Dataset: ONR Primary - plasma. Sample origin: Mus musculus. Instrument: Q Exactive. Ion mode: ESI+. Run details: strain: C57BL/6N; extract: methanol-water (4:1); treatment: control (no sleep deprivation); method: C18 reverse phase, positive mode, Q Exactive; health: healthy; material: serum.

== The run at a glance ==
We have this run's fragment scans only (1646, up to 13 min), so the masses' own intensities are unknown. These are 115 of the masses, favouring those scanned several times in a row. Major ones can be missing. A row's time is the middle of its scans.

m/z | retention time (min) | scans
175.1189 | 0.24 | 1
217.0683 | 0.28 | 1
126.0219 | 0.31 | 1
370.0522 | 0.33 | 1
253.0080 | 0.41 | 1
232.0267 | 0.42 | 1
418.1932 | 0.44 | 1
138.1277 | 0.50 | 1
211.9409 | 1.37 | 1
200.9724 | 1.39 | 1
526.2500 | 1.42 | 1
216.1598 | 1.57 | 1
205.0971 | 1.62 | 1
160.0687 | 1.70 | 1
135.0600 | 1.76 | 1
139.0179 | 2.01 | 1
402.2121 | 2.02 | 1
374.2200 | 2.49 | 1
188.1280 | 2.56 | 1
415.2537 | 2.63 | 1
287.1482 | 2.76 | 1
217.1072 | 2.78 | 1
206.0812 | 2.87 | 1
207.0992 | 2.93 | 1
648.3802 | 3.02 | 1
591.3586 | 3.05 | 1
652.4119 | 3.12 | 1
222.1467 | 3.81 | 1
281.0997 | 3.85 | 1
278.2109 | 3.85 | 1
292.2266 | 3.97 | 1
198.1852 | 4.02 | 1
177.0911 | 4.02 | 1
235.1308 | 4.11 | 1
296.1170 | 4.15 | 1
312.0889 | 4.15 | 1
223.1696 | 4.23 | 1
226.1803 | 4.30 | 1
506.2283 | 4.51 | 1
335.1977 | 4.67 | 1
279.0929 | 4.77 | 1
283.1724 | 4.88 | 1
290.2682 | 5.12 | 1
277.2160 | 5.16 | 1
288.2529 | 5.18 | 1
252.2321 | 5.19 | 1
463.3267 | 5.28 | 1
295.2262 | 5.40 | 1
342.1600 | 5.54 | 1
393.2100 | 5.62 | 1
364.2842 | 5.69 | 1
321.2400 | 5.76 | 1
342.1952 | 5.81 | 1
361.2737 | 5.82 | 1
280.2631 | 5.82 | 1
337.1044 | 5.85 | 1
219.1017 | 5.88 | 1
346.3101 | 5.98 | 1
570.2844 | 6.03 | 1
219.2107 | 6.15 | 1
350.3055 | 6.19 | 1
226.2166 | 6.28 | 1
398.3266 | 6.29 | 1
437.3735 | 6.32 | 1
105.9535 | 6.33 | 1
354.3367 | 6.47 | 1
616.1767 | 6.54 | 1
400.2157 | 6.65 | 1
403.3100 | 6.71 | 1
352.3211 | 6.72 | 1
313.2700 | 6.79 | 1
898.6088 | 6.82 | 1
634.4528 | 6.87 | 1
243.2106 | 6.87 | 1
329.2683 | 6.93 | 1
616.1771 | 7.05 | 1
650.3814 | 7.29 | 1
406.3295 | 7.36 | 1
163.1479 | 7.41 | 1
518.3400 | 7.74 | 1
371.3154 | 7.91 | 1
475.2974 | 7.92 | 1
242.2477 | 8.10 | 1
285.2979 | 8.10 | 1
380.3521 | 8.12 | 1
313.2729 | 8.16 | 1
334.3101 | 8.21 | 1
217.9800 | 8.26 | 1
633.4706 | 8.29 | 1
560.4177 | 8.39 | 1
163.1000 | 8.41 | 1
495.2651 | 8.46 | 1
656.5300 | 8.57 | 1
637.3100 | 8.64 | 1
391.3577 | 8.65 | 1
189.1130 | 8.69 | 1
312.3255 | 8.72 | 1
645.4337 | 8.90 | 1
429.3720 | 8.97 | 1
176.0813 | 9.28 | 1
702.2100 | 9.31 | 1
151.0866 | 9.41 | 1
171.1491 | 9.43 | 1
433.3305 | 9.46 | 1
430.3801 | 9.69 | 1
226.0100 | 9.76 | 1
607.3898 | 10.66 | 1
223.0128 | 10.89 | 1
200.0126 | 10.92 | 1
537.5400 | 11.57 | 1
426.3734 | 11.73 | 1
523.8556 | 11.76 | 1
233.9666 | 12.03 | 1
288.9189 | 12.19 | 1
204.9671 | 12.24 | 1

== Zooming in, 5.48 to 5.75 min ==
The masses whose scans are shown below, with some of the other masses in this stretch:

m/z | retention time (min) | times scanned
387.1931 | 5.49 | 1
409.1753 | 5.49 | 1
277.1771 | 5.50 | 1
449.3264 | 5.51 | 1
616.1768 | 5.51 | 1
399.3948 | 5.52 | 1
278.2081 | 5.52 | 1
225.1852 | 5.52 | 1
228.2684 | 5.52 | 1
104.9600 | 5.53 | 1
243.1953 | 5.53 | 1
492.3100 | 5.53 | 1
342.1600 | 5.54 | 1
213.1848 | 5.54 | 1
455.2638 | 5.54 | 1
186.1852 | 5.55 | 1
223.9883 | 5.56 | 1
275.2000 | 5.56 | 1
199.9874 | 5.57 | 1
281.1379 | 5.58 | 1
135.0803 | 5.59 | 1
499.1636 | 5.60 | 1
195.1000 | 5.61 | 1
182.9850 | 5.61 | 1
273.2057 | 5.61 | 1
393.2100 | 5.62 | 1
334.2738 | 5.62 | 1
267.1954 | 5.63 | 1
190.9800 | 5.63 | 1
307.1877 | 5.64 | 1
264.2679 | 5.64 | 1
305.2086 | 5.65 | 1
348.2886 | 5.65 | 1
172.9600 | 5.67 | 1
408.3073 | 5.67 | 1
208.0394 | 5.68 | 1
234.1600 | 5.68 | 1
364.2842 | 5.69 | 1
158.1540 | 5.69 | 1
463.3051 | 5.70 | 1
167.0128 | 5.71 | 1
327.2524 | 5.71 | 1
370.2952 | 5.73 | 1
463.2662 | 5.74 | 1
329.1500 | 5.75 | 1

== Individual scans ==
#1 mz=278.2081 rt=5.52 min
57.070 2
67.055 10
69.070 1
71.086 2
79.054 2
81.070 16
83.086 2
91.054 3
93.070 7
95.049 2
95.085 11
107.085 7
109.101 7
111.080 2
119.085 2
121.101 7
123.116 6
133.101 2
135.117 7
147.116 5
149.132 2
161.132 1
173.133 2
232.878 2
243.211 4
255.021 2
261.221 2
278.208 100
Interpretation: Tentative composition C15H29NNaO2+. This ion alone may not settle the call.
Assigned peaks: 278.208 = C15H29NNaO2+ precursor | 173.133 = C13H17+ | 161.132 = C12H17+ | 149.132 = C11H17+ | 147.116 = C11H15+ | 135.117 = C10H15+ | 133.101 = C10H13+ | 123.116 = C9H15+ | 121.101 = C9H13+ | 119.085 = C9H11+ | 111.080 = C7H11O+ | 109.101 = C8H13+ | 107.085 = C8H11+ | 95.085 = C7H11+ | 95.049 = C6H7O+ | 93.070 = C7H9+ | 91.054 = C7H7+ | 83.086 = C6H11+ | 81.070 = C6H9+ | 79.054 = C6H7+ | 71.086 = C5H11+ | 69.070 = C5H9+ | 67.055 = C5H7+ | 57.070 = C4H9+

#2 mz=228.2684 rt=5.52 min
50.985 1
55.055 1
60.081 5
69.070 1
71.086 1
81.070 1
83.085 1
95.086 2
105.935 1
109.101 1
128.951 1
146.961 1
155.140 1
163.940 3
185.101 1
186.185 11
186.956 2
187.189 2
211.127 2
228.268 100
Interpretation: Composition C15H34N+; not identified further.

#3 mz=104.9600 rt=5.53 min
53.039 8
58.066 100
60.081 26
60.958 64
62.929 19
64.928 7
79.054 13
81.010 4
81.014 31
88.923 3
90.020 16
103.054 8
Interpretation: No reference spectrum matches. Formula: undetermined.

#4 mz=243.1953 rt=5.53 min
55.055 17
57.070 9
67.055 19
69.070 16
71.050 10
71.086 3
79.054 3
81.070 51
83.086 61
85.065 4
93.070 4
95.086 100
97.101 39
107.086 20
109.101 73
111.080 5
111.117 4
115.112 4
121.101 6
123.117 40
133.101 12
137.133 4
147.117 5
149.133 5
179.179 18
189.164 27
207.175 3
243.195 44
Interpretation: Ion C14H27O3+, likely [M+H]+ of C14H26O3; structure open.
Assigned peaks: 243.195 = C14H27O3+ precursor | 189.164 = C14H21+ (3 H2O lost) | 179.179 = C13H23+ (CH2O2 + H2O lost) | 149.133 = C11H17+ | 147.117 = C11H15+ | 133.101 = C10H13+ | 123.117 = C9H15+ | 121.101 = C9H13+ | 111.080 = C7H11O+ | 109.101 = C8H13+ | 107.086 = C8H11+ | 97.101 = C7H13+ | 95.086 = C7H11+ | 83.086 = C6H11+ | 81.070 = C6H9+ | 71.050 = C4H7O+ | 69.070 = C5H9+ | 67.055 = C5H7+ | 57.070 = C4H9+ | 55.055 = C4H7+
Ranked candidates for C14H26O3 [M+H]+: 13-keto myristic acid, CC(=O)CCCCCCCCCCCC(=O)O, p=12% | none of these, p=88%

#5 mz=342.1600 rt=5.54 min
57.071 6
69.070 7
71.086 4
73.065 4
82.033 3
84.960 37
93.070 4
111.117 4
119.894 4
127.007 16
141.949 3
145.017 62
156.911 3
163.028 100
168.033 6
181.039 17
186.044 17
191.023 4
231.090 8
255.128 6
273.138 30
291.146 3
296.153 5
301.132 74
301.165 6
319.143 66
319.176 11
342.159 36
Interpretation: Likely metal adduct ion.

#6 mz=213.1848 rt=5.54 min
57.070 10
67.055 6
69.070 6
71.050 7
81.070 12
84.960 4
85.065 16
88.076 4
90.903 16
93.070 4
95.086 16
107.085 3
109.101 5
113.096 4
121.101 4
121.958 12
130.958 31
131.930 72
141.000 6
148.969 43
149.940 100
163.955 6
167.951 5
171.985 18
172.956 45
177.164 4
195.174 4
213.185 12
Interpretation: Tentative composition C13H25O2+. Some main peaks are unassigned, so the spectrum may be mixed.

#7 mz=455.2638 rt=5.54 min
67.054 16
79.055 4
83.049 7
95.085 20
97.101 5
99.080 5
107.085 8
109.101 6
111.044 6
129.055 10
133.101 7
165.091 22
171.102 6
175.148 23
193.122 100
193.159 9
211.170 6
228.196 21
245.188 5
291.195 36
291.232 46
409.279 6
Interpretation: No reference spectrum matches. Formula candidates: C24H39O8+ 0.76. Assuming C24H39O8+: assigned ions: 291.232 C19H31O2+, 291.195 C18H27O3+, 193.159 C13H21O+, 193.122 C12H17O2+, 175.148 C13H19+, 171.102 C9H15O3+, 165.091 C10H13O2+, 133.101 C10H13+, 129.055 C6H9O3+, 111.044 C6H7O2+, 109.101 C8H13+, 107.085 C8H11+, 99.080 C6H11O+, 97.101 C7H13+, 95.085 C7H11+, 83.049 C5H7O+, 79.055 C6H7+, 67.054 C5H7+.

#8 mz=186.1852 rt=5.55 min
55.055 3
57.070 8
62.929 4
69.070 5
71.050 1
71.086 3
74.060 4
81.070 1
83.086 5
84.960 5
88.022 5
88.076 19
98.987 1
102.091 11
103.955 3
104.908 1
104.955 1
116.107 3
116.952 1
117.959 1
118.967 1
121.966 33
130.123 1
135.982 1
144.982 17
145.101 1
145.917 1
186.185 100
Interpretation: Composition C11H24NO+; not identified further.

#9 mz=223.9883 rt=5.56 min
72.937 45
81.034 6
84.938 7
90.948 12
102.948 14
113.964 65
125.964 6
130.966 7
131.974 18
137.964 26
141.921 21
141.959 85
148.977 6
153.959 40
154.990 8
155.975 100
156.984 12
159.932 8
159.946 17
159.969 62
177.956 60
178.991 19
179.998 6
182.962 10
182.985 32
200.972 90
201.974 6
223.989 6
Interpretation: Likely inorganic or metal-containing ion.

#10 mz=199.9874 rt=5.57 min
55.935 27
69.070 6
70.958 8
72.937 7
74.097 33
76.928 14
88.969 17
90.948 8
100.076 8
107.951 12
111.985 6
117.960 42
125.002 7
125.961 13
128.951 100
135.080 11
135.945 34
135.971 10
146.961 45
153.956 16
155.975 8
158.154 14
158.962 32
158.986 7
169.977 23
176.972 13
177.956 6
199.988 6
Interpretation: Likely inorganic or metal-containing ion.

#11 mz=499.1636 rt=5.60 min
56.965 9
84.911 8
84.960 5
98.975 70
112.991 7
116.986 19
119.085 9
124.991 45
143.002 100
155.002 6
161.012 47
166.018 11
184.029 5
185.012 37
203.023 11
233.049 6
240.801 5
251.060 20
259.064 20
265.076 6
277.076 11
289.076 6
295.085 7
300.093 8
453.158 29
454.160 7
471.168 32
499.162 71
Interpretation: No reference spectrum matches. Formula: undetermined. Neutral losses: CO to 471.168, CH2O2 to 453.158. Small ions: 119.085 C9H11+.

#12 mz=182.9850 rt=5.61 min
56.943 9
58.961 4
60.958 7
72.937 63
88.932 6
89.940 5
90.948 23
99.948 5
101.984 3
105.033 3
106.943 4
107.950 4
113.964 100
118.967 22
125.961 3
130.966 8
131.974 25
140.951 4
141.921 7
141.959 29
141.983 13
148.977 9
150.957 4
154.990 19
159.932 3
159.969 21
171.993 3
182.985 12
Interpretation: Likely inorganic or metal-containing ion.

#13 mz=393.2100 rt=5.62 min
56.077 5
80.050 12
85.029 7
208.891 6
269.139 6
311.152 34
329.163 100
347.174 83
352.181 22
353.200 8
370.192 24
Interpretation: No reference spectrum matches. Formula: undetermined. Small ions: 85.029 C4H5O2+, 80.050 C5H6N+.

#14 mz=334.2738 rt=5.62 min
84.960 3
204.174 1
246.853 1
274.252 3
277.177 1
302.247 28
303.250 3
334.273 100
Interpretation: Ion C21H36NO2+, likely [M+H]+ of C21H35NO2; structure open.
Assigned peaks: 334.273 = C21H36NO2+ precursor | 302.247 = C20H32NO+ (CH4O lost) | 274.252 = C19H32N+ (C2H4O2 lost)

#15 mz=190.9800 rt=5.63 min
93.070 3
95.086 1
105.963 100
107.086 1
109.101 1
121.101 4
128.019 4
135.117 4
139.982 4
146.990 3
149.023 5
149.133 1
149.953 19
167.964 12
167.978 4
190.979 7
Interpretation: Likely inorganic or metal-containing ion.

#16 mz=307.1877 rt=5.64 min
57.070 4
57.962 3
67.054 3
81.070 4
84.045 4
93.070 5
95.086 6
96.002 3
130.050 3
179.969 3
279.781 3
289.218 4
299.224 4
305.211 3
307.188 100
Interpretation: Tentative composition C16H28NaO4+. This ion alone may not settle the call.

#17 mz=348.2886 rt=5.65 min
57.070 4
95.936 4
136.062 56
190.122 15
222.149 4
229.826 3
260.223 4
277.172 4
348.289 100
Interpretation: Composition C22H38NO2+; not identified further. A better scan would help confirm this.

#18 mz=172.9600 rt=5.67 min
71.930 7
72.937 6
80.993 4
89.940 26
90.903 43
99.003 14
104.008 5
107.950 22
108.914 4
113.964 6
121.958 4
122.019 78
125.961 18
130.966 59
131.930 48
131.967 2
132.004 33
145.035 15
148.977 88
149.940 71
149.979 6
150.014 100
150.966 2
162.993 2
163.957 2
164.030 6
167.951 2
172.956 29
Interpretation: Likely inorganic or metal-containing ion.

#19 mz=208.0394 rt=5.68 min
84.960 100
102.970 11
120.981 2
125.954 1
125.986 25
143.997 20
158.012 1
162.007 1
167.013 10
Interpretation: Reads as calcium adduct ion (CaC7H10N3O2+).

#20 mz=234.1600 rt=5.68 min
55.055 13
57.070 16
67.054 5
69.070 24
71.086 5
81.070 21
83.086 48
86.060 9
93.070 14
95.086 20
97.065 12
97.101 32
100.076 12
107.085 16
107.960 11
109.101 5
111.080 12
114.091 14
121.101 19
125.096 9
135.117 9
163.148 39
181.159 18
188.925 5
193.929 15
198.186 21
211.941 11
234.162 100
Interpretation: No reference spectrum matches. Formula candidates: C13H20N3O+ 0.39. Small ions: 163.148 C12H19+, 135.117 C10H15+, 125.096 C8H13O+, 121.101 C9H13+, 114.091 C6H12NO+, 111.080 C7H11O+, 109.101 C8H13+, 107.085 C8H11+, 100.076 C5H10NO+, 97.101 C7H13+, 97.065 C6H9O+, 95.086 C7H11+, 93.070 C7H9+, 86.060 C4H8NO+, 83.086 C6H11+, 81.070 C6H9+, 71.086 C5H11+, 69.070 C5H9+, 67.054 C5H7+, 57.070 C4H9+, 55.055 C4H7+.

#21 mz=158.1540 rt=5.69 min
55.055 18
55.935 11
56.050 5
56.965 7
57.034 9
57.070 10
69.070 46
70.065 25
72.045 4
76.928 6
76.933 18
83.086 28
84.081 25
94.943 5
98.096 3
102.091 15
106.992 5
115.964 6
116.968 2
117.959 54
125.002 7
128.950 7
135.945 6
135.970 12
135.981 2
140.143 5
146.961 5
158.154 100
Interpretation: Ion C9H20NO+, likely [M+H]+ of C9H19NO; structure open.
Assigned peaks: 158.154 = C9H20NO+ precursor | 140.143 = C9H18N+ (H2O lost) | 102.091 = C5H12NO+ (C4H8 lost) | 98.096 = C6H12N+ (C3H8O lost) | 84.081 = C5H10N+ (C4H10O lost) | 83.086 = C6H11+ (C3H9NO lost) | 72.045 = C3H6NO+ (C6H14 lost) | 70.065 = C4H8N+ (C5H12O lost) | 69.070 = C5H9+ (C4H11NO lost) | 57.070 = C4H9+ | 57.034 = C3H5O+ | 56.050 = C3H6N+ | 55.055 = C4H7+

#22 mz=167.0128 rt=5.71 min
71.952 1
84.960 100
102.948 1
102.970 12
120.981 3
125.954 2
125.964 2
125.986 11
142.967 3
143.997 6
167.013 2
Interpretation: Likely inorganic or metal-containing ion.

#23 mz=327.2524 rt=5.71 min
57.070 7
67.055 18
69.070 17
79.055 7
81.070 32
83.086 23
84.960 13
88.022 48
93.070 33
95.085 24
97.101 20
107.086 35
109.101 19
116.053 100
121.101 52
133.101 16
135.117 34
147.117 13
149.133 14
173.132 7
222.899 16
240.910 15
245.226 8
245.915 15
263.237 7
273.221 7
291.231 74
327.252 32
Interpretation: Tentative composition C19H35O4+.
Assigned peaks: 327.252 = C19H35O4+ precursor | 291.231 = C19H31O2+ (2 H2O lost) | 273.221 = C19H29O+ (3 H2O lost) | 263.237 = C18H31O+ (CH2O2 + H2O lost) | 245.226 = C18H29+ | 173.132 = C13H17+ | 149.133 = C11H17+ | 147.117 = C11H15+ | 135.117 = C10H15+ | 133.101 = C10H13+ | 121.101 = C9H13+ | 109.101 = C8H13+ | 107.086 = C8H11+ | 97.101 = C7H13+ | 95.085 = C7H11+ | 93.070 = C7H9+ | 83.086 = C6H11+ | 81.070 = C6H9+ | 79.055 = C6H7+ | 69.070 = C5H9+ | 67.055 = C5H7+ | 57.070 = C4H9+

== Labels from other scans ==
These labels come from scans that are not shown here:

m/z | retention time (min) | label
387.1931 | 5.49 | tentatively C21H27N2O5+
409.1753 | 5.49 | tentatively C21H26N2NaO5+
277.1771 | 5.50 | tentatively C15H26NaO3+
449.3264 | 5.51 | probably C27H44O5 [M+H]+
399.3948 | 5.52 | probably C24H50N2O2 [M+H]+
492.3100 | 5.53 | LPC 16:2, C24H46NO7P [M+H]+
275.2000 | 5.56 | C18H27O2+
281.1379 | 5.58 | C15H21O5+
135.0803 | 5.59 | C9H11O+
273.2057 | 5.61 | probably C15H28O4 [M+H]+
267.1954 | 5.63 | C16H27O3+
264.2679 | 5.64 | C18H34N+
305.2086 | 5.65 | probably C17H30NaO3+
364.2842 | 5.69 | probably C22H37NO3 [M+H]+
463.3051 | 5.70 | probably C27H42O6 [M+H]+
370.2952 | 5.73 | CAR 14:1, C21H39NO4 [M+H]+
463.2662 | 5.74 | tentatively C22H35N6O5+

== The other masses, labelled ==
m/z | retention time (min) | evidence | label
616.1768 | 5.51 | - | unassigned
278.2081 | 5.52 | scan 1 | tentatively C15H29NNaO2+
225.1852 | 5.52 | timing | probably [M+H-H2O]+ of the molecule that gives 243.1953 (C14H26O3)
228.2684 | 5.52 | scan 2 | probably C15H34N+
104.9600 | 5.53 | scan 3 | unassigned
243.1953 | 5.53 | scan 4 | probably C14H26O3 [M+H]+
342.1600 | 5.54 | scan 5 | probably a metal adduct ion
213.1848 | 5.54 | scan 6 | tentatively C13H25O2+ (the spectrum may be mixed)
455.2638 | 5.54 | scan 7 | unassigned
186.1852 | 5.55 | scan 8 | probably C11H24NO+
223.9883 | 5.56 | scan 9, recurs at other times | probably an inorganic or metal-containing ion (perhaps background, or a peak's tail)
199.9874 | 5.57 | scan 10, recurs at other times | probably an inorganic or metal-containing ion (perhaps background, or a peak's tail)
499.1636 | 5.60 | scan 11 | unassigned
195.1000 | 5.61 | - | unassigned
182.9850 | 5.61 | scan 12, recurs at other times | probably an inorganic or metal-containing ion (perhaps background, or a peak's tail)
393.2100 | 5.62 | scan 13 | unassigned
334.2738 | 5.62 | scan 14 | probably C21H35NO2 [M+H]+
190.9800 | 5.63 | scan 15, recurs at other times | probably an inorganic or metal-containing ion (perhaps background, or a peak's tail)
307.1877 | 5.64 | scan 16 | tentatively C16H28NaO4+
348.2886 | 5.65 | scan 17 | probably C22H38NO2+
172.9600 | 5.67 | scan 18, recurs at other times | probably an inorganic or metal-containing ion (perhaps background, or a peak's tail)
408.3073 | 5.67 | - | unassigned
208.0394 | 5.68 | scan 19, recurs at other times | probably a calcium adduct ion (perhaps background, or a peak's tail)
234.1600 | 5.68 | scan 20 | unassigned
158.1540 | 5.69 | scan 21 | probably C9H19NO [M+H]+
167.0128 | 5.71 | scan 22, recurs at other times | probably an inorganic or metal-containing ion (perhaps background, or a peak's tail)
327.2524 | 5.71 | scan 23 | tentatively C19H35O4+
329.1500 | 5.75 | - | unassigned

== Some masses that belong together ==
- At 5.53 min, 2 masses probably come from one molecule, C14H26O3: 243.1953 [M+H]+ and 225.1852 [M+H-H2O]+.